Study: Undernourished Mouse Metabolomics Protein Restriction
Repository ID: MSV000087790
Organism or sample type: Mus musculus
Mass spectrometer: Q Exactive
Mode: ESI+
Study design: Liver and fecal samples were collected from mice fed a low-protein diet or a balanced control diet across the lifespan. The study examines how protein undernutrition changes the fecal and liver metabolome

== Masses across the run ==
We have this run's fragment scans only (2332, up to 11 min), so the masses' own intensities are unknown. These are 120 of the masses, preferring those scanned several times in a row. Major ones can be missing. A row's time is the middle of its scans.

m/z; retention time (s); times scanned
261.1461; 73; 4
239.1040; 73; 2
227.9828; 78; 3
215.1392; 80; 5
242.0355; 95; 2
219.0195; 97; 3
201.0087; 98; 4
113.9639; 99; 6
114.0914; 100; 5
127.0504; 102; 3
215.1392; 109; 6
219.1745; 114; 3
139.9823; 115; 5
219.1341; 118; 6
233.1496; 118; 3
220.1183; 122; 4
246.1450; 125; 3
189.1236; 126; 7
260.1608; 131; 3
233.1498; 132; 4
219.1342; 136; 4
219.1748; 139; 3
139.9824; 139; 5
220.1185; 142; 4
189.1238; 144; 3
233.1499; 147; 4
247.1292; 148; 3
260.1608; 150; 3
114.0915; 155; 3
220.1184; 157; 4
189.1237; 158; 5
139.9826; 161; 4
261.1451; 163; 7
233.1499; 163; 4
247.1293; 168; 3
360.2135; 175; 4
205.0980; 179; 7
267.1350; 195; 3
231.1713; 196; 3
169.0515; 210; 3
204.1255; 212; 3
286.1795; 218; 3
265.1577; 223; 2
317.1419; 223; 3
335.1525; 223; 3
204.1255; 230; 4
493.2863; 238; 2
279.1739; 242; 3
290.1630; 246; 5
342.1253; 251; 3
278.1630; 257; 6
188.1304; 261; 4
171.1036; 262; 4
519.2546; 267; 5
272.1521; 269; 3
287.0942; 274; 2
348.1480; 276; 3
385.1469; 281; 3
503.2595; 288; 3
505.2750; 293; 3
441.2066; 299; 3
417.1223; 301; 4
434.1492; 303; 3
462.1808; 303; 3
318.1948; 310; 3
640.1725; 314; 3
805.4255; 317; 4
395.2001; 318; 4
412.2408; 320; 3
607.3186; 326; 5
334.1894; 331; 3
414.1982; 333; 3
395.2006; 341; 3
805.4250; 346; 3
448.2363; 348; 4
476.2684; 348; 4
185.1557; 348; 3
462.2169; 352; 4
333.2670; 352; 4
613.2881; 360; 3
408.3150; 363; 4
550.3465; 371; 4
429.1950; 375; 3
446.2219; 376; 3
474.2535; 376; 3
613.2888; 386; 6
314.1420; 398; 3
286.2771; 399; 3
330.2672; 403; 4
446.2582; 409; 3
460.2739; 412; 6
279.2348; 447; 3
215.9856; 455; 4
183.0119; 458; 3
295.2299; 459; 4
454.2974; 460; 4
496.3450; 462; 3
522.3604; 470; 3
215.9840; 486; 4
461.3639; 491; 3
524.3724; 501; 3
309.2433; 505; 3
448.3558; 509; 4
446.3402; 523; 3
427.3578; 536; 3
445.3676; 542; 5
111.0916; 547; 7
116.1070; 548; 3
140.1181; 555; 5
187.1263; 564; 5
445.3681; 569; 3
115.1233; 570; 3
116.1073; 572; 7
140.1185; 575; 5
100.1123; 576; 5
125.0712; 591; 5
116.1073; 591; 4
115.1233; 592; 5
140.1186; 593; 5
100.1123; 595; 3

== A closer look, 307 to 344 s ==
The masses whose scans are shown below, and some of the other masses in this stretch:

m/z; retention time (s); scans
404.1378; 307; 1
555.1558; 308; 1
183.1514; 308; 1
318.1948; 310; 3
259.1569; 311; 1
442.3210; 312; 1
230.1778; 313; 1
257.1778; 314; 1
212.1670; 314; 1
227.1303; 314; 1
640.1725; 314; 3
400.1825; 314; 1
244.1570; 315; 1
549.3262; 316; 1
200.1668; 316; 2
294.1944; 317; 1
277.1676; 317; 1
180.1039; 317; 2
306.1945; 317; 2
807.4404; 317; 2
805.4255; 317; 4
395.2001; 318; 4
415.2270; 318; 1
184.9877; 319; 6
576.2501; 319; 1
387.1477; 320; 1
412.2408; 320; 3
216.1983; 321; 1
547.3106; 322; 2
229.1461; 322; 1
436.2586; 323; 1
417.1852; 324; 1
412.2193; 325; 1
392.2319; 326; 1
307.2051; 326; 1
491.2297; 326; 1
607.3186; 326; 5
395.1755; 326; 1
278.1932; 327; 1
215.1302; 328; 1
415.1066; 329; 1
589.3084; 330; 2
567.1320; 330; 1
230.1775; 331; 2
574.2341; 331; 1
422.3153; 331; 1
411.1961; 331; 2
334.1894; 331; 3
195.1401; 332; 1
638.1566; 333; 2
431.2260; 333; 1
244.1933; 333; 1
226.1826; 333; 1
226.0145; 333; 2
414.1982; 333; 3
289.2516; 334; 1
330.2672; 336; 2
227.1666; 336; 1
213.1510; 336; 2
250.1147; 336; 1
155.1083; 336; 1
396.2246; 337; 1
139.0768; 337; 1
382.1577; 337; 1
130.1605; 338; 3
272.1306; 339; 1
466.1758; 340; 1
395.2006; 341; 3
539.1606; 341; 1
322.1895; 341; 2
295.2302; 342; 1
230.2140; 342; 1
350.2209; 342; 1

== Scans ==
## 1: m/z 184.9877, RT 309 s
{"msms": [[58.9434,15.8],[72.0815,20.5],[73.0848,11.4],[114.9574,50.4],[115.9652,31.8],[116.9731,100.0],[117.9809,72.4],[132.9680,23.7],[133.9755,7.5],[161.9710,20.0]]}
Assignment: Reads as inorganic or metal-containing ion.

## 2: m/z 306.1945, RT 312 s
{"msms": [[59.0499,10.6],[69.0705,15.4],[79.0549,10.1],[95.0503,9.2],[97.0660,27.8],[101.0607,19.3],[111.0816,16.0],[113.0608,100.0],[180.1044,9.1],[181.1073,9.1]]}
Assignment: Likely formula C14H24O6 ([M+NH4]+, ion C14H28NO6+).
Peak assignments: 59.0499: C3H7O+; 69.0705: C5H9+; 79.0549: C6H7+; 95.0503: C6H7O+; 97.0660: C6H9O+; 101.0607: C5H9O2+; 111.0816: C7H11O+; 113.0608: C6H9O2+; 181.1073: C7H17O5+

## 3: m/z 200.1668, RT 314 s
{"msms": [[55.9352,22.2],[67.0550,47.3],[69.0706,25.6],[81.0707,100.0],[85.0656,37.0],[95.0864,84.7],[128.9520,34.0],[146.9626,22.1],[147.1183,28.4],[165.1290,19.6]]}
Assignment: Ion formula C11H22NO2+; adduct and structure open. A better scan would help confirm this.
Peak assignments: 67.0550: C5H7+; 69.0706: C5H9+; 81.0707: C6H9+; 85.0656: C5H9O+; 95.0864: C7H11+; 147.1183: C11H15+ loss of 2 H2O + NH3; 165.1290: C11H17O+ loss of H2O + NH3

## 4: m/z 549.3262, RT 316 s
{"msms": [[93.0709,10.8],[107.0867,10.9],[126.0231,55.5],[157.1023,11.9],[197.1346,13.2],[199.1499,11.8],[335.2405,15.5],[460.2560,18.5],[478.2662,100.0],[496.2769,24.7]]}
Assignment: Likely formula C26H45NO8S ([M+NH4]+, ion C26H49N2O8S+).
Candidates for C26H45NO8S [M+NH4]+, with the chance of each: CC(CCC(=O)NCCS(=O)(=O)O)C1CCC2(O)C3C(O)CC4CC(O)CC(O)C4(C)C3CCC12C (0.07); CC(CCC(=O)NCCS(=O)(=O)O)C1CCC2C3C(O)CC4C(O)C(O)CCC4(C)C3CC(O)C12C (0.04); other (0.89)
Peak assignments: 93.0709: C7H9+; 107.0867: C8H11+; 126.0231: C2H8NO3S+; 157.1023: C12H13+; 460.2560: C26H38NO4S+; 478.2662: C26H40NO5S+; 496.2769: C26H42NO6S+ loss of 2 H2O + NH3

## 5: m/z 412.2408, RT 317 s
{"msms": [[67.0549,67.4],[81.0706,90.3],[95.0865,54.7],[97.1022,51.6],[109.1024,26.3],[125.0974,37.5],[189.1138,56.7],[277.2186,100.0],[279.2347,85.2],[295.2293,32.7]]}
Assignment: Likely formula C18H34O7S ([M+NH4]+, ion C18H38NO7S+).
Peak assignments: 67.0549: C5H7+; 81.0706: C6H9+; 95.0865: C7H11+; 97.1022: C7H13+; 109.1024: C8H13+; 125.0974: C8H13O+; 189.1138: C9H17O4+; 277.2186: C15H33O2S+

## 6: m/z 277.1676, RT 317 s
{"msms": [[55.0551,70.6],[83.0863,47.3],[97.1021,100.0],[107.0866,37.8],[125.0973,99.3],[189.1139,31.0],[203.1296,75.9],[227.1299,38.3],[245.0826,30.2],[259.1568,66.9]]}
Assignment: Likely formula C13H24O6 ([M+H]+, ion C13H25O6+).
Candidates for C13H24O6 [M+H]+, with the chance of each: 9-O-(2,3-dihydroxypropyl) 1-O-methyl nonanedioate, COC(=O)CCCCCCCC(=O)OCC(O)CO (in silico) (0.14); other (0.86)
Peak assignments: 55.0551: C4H7+; 83.0863: C6H11+; 97.1021: C7H13+; 107.0866: C8H11+; 125.0973: C8H13O+; 189.1139: C9H17O4+ loss of C4H8O2; 203.1296: C10H19O4+ loss of C3H6O2; 227.1299: C12H19O4+; 259.1568: C13H23O5+ loss of H2O

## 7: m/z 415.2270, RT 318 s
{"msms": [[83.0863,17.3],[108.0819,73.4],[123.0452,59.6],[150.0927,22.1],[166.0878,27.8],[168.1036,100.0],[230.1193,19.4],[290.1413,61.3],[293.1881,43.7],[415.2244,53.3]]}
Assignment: Ion formula probably C23H31N2O5+.
Peak assignments: 83.0863: C6H11+; 108.0819: C7H10N+; 123.0452: C7H7O2+; 150.0927: C9H12NO+; 166.0878: C9H12NO2+; 168.1036: C9H14NO2+; 230.1193: C14H16NO2+; 290.1413: C16H20NO4+; 415.2244: precursor

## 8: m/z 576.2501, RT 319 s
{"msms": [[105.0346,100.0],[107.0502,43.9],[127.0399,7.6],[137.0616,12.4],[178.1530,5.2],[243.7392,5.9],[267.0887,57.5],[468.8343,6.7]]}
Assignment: Ion formula probably C29H38NO11+.
Peak assignments: 105.0346: C7H5O+; 107.0502: C7H7O+; 127.0399: C6H7O3+; 137.0616: C8H9O2+; 267.0887: C13H15O6+

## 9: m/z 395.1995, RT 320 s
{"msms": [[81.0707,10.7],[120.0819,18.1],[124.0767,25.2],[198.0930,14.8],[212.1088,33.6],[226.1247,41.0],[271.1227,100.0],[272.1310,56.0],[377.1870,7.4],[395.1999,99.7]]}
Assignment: Likely formula C23H26N2O4 ([M+H]+, ion C23H27N2O4+). A better scan would help confirm this.
Peak assignments: 81.0707: C6H9+; 120.0819: C8H10N+; 124.0767: C7H10NO+; 198.0930: C13H12NO+; 212.1088: C14H14NO+; 226.1247: C15H16NO+; 272.1310: C16H18NO3+; 377.1870: C23H25N2O3+ loss of H2O; 395.1999: precursor

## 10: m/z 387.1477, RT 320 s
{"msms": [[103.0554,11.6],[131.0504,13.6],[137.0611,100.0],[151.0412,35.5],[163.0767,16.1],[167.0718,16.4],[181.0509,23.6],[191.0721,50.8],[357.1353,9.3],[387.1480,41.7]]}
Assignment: Ion formula C21H23O7+; adduct and structure open.
Peak assignments: 103.0554: C8H7+; 131.0504: C9H7O+; 137.0611: C8H9O2+; 151.0412: C8H7O3+; 163.0767: C10H11O2+; 167.0718: C9H11O3+; 181.0509: C9H9O4+; 191.0721: C11H11O3+; 357.1353: C20H21O6+ loss of CH2O; 387.1480: precursor

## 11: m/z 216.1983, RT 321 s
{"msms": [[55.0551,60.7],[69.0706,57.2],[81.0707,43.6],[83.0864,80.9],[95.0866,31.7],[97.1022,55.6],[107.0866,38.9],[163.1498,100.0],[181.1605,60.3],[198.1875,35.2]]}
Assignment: Ion formula C12H26NO2+; adduct and structure open. A better scan would help confirm this.
Candidates for C12H25NO2 [M+H]+, with the chance of each: 12-hydroxydodecanamide, NC(=O)CCCCCCCCCCCO (0.14); 3-hydroxydodecanamide, CCCCCCCCCC(O)CC(N)=O (0.07); other (0.79)
Peak assignments: 55.0551: C4H7+; 69.0706: C5H9+; 81.0707: C6H9+; 83.0864: C6H11+; 95.0866: C7H11+; 97.1022: C7H13+; 107.0866: C8H11+; 163.1498: C12H19+ loss of 2 H2O + NH3; 181.1605: C12H21O+ loss of H2O + NH3; 198.1875: C12H24NO+ loss of H2O

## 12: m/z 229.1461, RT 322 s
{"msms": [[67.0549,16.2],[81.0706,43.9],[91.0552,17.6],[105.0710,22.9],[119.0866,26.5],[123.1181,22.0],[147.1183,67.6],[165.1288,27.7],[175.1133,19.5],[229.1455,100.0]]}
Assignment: Probably FA 12:2;O2, C12H20O4, as [M+H]+. A better scan would help confirm this.
Peak assignments: 67.0549: C5H7+; 81.0706: C6H9+; 91.0552: C7H7+; 105.0710: C8H9+; 119.0866: C9H11+; 123.1181: C9H15+; 147.1183: C11H15+; 165.1288: C11H17O+ loss of CH2O2 + H2O; 175.1133: C12H15O+ loss of 3 H2O; 229.1455: precursor

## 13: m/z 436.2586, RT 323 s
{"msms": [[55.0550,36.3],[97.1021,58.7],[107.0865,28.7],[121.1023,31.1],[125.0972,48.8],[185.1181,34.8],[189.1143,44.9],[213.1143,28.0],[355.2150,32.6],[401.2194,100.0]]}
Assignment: Likely formula C20H34O9 ([M+NH4]+, ion C20H38NO9+). A better scan would help confirm this.
Peak assignments: 55.0550: C4H7+; 97.1021: C7H13+; 107.0865: C8H11+; 121.1023: C9H13+; 125.0972: C8H13O+; 185.1181: C10H17O3+; 189.1143: C9H17O4+; 213.1143: C11H17O4+; 355.2150: C19H31O6+; 401.2194: C20H33O8+ loss of H2O + NH3

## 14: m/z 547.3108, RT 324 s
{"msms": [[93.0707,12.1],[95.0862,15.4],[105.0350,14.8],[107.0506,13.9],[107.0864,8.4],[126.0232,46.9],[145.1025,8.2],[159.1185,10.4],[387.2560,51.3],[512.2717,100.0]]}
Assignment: Neutral losses: H2O + NH3 to 512.2717. Fragments with one fitting formula: 107.0864 C8H11+, 93.0707 C7H9+.

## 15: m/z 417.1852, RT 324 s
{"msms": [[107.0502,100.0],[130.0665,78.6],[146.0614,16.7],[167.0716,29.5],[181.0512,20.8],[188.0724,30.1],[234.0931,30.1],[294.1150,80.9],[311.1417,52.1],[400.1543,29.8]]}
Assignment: Likely formula C25H24N2O4 ([M+H]+, ion C25H25N2O4+).
Peak assignments: 107.0502: C7H7O+; 130.0665: C9H8N+; 146.0614: C9H8NO+; 167.0716: C9H11O3+; 181.0512: C9H9O4+; 188.0724: C11H10NO2+; 234.0931: C16H12NO+; 294.1150: C18H16NO3+; 400.1543: C25H22NO4+ loss of NH3

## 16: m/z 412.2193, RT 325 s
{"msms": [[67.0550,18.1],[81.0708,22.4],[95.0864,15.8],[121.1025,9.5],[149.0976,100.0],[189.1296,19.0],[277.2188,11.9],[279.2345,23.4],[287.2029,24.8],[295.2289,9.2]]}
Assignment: Formula candidates: C21H34NO5S+, score 0.17. Fragments with one fitting formula: 121.1025 C9H13+, 95.0864 C7H11+, 81.0708 C6H9+, 67.0550 C5H7+.

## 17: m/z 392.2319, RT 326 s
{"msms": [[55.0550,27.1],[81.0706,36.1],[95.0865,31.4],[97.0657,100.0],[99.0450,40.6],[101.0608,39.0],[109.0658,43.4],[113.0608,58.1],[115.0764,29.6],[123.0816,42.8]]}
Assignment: Likely formula C18H30O8 ([M+NH4]+, ion C18H34NO8+). A better scan would help confirm this.
Candidates for C18H30O8 [M+NH4]+, with the chance of each: CC(OCC1CO1)C(OCC1CO1)C(OCC1CO1)C(C)OCC1CO1 (0.07); C(OCC(COCC1CO1)C(COCC1CO1)COCC1CO1)C1CO1 (0.04); other (0.89)
Peak assignments: 55.0550: C4H7+; 81.0706: C6H9+; 95.0865: C7H11+; 97.0657: C6H9O+; 99.0450: C5H7O2+; 101.0608: C5H9O2+; 109.0658: C7H9O+; 113.0608: C6H9O2+; 115.0764: C6H11O2+; 123.0816: C8H11O+

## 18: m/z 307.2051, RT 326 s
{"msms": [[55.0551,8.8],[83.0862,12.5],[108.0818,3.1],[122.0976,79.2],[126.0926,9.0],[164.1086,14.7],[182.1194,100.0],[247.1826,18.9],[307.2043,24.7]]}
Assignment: Formula candidates: C17H27N2O3+, score 0.55. Top candidate: [M+H]+ of C17H26N2O3. Under C17H27N2O3+: fragments: 247.1826 C15H23N2O+, 182.1194 C10H16NO2+, 164.1086 C10H14NO+, 126.0926 C7H12NO+, 122.0976 C8H12N+, 83.0862 C6H11+, 55.0551 C4H7+. Neutral losses: C2H4O2 to 247.1826.

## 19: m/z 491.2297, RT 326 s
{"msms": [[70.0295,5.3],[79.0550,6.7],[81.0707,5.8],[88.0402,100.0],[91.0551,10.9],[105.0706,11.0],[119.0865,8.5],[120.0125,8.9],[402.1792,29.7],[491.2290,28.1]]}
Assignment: Likely formula C22H38N2O6S2 ([M+H]+, ion C22H39N2O6S2+).
Peak assignments: 70.0295: C3H4NO+; 79.0550: C6H7+; 81.0707: C6H9+; 88.0402: C3H6NO2+; 91.0551: C7H7+; 105.0706: C8H9+; 119.0865: C9H11+; 120.0125: C3H6NO2S+; 402.1792: C19H32NO4S2+ loss of C3H7NO2; 491.2290: precursor

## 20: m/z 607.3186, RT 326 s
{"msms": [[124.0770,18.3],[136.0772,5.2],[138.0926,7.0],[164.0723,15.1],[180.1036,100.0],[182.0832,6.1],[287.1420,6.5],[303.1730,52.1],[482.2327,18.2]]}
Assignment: Likely formula C33H42N4O7 ([M+H]+, ion C33H43N4O7+). Likely class: Tetrapyrroles and derivatives. A better scan would help confirm this.
Peak assignments: 124.0770: C7H10NO+; 136.0772: C8H10NO+; 138.0926: C8H12NO+; 164.0723: C9H10NO2+; 180.1036: C10H14NO2+; 182.0832: C9H12NO3+

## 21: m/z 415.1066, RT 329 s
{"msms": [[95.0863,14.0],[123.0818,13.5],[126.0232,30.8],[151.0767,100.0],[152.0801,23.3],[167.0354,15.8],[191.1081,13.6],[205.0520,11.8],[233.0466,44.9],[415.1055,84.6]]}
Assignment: Fragments with one fitting formula: 95.0863 C7H11+.

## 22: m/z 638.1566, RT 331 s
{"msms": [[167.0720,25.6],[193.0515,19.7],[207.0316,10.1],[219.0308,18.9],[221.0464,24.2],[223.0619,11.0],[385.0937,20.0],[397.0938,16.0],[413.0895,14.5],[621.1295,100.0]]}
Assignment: Formula candidates: C31H28NO14+, score 0.27; C28H32NO14S+, score 0.20. Neutral losses: NH3 to 621.1295.

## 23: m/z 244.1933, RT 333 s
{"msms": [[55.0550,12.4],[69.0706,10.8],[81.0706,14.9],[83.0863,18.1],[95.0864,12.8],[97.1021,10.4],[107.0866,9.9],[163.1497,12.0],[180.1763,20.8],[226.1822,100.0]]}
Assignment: Ion formula C13H26NO3+; adduct and structure open. This ion alone may not settle the call.
Peak assignments: 55.0550: C4H7+; 69.0706: C5H9+; 81.0706: C6H9+; 83.0863: C6H11+; 95.0864: C7H11+; 97.1021: C7H13+; 107.0866: C8H11+; 163.1497: C12H19+; 180.1763: C12H22N+ loss of CH2O2 + H2O; 226.1822: C13H24NO2+ loss of H2O

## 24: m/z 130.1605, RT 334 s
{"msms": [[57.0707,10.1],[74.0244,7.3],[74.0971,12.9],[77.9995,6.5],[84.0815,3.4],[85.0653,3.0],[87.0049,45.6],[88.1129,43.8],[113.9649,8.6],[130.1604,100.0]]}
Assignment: Ion formula C8H20N+; adduct and structure open. A better scan would help confirm this.

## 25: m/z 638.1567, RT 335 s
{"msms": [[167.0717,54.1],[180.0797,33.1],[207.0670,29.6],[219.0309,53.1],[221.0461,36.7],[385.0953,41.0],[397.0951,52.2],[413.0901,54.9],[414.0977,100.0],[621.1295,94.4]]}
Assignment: Formula candidates: C24H32NO19+, score 0.38; C31H28NO14+, score 0.16; C19H32N3O21+, score 0.14. Neutral losses: NH3 to 621.1295.

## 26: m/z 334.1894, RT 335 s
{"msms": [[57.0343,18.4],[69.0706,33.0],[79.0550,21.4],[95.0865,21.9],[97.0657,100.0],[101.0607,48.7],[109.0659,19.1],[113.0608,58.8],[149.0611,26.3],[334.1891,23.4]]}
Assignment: Formula candidates: C15H28NO7+, score 0.38. Fragments with one fitting formula: 95.0865 C7H11+, 79.0550 C6H7+, 69.0706 C5H9+, 57.0343 C3H5O+.

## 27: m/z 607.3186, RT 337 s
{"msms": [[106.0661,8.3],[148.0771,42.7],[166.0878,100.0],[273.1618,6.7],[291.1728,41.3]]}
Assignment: Ion formula probably C33H43N4O7+. A better scan would help confirm this.
Peak assignments: 106.0661: C7H8N+; 148.0771: C9H10NO+; 166.0878: C9H12NO2+

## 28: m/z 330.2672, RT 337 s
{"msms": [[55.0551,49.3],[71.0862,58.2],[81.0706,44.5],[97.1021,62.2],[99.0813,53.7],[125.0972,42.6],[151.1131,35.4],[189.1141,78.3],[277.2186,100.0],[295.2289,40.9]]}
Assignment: Likely formula C18H32O4 ([M+NH4]+, ion C18H36NO4+). A better scan would help confirm this.
Peak assignments: 55.0551: C4H7+; 71.0862: C5H11+; 81.0706: C6H9+; 97.1021: C7H13+; 99.0813: C6H11O+; 125.0972: C8H13O+; 151.1131: C10H15O+; 189.1141: C9H17O4+; 277.2186: C18H29O2+ loss of 2 H2O + NH3; 295.2289: C18H31O3+ loss of H2O + NH3

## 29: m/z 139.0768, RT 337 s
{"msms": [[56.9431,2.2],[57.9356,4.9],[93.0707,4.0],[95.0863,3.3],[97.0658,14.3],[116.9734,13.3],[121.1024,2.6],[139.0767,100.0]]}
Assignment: Ion formula C8H11O2+; adduct and structure open. A better scan would help confirm this.

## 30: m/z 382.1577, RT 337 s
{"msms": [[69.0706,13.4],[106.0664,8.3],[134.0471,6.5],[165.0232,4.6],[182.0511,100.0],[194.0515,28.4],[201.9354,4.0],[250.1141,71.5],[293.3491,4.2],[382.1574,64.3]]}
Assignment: Likely CSc1nc(NCC=C(C)C)c2ncn(C3OC(CO)C(O)C3O)c2n1 (C16H23N5O4S, [M+H]+).
Candidates for C16H23N5O4S [M+H]+, with the chance of each: CSc1nc(NCC=C(C)C)c2ncn(C3OC(CO)C(O)C3O)c2n1 (0.77); other (0.23)
Peak assignments: 69.0706: C5H9+; 106.0664: C7H8N+; 134.0471: C5H4N5+; 182.0511: C6H8N5S+; 250.1141: C11H16N5S+; 382.1574: precursor

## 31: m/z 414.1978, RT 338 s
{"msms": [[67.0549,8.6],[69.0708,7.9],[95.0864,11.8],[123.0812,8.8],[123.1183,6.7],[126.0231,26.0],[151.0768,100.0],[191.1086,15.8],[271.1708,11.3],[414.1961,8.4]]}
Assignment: Likely formula C20H31NO6S ([M+H]+, ion C20H32NO6S+). A better scan would help confirm this.
Candidates for C20H31NO6S [M+H]+, with the chance of each: Cc1c(O)cc2c(c1C)OC(C)(CCCC(C)C(=O)NCCS(=O)(=O)O)CC2 (in silico) (0.17); other (0.83)
Peak assignments: 67.0549: C5H7+; 69.0708: C5H9+; 95.0864: C7H11+; 123.0812: C8H11O+; 123.1183: C9H15+; 126.0231: C2H8NO3S+; 151.0768: C9H11O2+; 414.1961: precursor

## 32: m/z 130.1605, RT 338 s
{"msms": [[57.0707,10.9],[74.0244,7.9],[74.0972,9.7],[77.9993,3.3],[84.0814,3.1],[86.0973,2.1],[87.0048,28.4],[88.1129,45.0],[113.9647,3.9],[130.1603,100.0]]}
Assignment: Ion formula C8H20N+; adduct and structure open. Likely class: Organonitrogen compounds. A better scan would help confirm this.
Peak assignments: 57.0707: C4H9+ loss of C4H11N; 74.0972: C4H12N+ loss of C4H8; 86.0973: C5H12N+ loss of C3H8; 88.1129: C5H14N+ loss of C3H6; 130.1603: precursor

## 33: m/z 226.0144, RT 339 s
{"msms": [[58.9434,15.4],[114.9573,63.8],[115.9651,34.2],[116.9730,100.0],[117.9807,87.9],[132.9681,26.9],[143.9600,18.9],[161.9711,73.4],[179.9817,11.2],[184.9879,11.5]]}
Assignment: Reads as inorganic or metal-containing ion.

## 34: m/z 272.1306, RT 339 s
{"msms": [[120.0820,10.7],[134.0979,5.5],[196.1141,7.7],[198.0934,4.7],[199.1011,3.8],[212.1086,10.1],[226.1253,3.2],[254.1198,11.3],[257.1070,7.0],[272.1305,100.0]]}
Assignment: Likely formula C16H17NO3 ([M+H]+, ion C16H18NO3+). A better scan would help confirm this.
Peak assignments: 120.0820: C8H10N+; 134.0979: C9H12N+; 196.1141: C14H14N+ loss of C2H4O3; 198.0934: C13H12NO+ loss of C3H6O2; 212.1086: C14H14NO+ loss of C2H4O2; 226.1253: C15H16NO+ loss of CH2O2; 254.1198: C16H16NO2+ loss of H2O; 272.1305: precursor

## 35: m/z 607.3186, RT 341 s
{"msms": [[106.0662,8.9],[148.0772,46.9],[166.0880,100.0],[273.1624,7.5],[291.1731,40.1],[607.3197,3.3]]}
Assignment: Ion formula probably C33H43N4O7+. A better scan would help confirm this.
Peak assignments: 106.0662: C7H8N+; 148.0772: C9H10NO+; 166.0880: C9H12NO2+; 607.3197: precursor

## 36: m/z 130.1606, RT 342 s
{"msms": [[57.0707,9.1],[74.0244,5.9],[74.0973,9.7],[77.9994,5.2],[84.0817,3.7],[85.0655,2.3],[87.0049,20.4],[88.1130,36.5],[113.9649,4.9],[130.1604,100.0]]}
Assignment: Ion formula C8H20N+; adduct and structure open. A better scan would help confirm this.
Peak assignments: 57.0707: C4H9+ loss of C4H11N; 74.0973: C4H12N+ loss of C4H8; 88.1130: C5H14N+ loss of C3H6; 130.1604: precursor

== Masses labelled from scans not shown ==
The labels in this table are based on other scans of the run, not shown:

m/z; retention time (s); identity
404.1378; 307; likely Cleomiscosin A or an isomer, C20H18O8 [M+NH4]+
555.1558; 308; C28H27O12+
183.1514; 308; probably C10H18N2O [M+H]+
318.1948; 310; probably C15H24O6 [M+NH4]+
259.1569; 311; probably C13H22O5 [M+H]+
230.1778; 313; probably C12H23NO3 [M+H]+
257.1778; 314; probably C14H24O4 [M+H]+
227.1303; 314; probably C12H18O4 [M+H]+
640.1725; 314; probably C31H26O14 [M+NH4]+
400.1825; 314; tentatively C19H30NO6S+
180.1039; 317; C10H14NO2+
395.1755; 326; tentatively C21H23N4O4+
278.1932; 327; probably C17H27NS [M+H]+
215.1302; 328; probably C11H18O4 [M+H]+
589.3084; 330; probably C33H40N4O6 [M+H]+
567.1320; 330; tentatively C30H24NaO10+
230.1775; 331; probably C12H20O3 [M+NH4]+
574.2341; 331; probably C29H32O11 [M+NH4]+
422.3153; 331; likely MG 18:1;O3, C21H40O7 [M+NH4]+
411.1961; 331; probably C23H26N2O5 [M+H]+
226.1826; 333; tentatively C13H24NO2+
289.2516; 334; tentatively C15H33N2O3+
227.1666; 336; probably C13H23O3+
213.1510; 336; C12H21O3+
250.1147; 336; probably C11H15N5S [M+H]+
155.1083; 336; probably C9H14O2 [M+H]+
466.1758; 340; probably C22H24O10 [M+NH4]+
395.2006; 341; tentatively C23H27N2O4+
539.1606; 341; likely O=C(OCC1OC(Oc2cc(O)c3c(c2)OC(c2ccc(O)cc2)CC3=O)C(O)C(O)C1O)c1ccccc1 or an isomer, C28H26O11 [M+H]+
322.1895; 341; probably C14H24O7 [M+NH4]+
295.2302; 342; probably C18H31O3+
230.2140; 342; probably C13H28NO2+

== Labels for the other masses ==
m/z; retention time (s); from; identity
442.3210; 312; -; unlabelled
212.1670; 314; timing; probably [M+H-H2O]+ of the molecule that gives 230.1778 (C12H23NO3)
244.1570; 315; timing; probably [M+NH4]+ of the molecule that gives 227.1303 (C12H18O4)
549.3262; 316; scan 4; probably C26H45NO8S [M+NH4]+
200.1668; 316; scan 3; probably C11H22NO2+
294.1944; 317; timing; probably [M+NH4]+ of the molecule that gives 277.1676 (C13H24O6)
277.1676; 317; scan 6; probably C13H24O6 [M+H]+
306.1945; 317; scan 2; probably C14H24O6 [M+NH4]+
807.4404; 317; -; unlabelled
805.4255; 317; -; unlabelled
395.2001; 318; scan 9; probably C23H26N2O4 [M+H]+
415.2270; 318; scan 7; tentatively C23H31N2O5+
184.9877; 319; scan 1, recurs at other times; probably an inorganic or metal-containing ion (perhaps background, or a peak's tail)
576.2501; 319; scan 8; tentatively C29H38NO11+
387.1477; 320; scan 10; C21H23O7+
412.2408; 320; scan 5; probably C18H34O7S [M+NH4]+
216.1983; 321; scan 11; probably C12H26NO2+
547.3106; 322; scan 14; unlabelled
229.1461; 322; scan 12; likely FA 12:2;O2, C12H20O4 [M+H]+
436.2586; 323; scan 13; probably C20H34O9 [M+NH4]+
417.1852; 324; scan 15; probably C25H24N2O4 [M+H]+
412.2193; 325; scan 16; unlabelled
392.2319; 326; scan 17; probably C18H30O8 [M+NH4]+
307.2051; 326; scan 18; unlabelled
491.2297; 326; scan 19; probably C22H38N2O6S2 [M+H]+
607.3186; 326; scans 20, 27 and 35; probably C33H42N4O7 [M+H]+
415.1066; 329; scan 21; unlabelled
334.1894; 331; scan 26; unlabelled
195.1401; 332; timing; probably [M+H-H2O]+ of the molecule that gives 230.1775 (C12H20O3)
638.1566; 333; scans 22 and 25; unlabelled
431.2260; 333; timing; probably [M+NH4]+ of the molecule that gives 414.1982 (C20H31NO6S)
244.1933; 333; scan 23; probably C13H26NO3+
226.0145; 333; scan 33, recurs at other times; probably an inorganic or metal-containing ion (perhaps background, or a peak's tail)
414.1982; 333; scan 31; probably C20H31NO6S [M+H]+
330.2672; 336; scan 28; probably C18H32O4 [M+NH4]+
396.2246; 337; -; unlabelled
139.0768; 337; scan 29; probably C8H11O2+
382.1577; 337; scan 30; likely CSc1nc(NCC=C(C)C)c2ncn(C3OC(CO)C(O)C3O)c2n1, C16H23N5O4S [M+H]+
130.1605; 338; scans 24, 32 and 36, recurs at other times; probably C8H20N+ (perhaps background, or a peak's tail)
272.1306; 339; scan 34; probably C16H17NO3 [M+H]+
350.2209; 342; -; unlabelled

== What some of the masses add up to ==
- At 313 s, 2 masses probably come from one molecule, C12H23NO3: 230.1778 [M+H]+ and 212.1670 [M+H-H2O]+.
- At 314 s, 2 masses probably come from one molecule, C12H18O4: 227.1303 [M+H]+ and 244.1570 [M+NH4]+.
- At 317 s, 2 masses probably come from one molecule, C13H24O6: 277.1676 [M+H]+ and 294.1944 [M+NH4]+.
- At 331 s, 2 masses probably come from one molecule, C12H20O3: 230.1775 [M+NH4]+ and 195.1401 [M+H-H2O]+.
- At 333 s, 2 masses probably come from one molecule, C20H31NO6S: 414.1982 [M+H]+ and 431.2260 [M+NH4]+.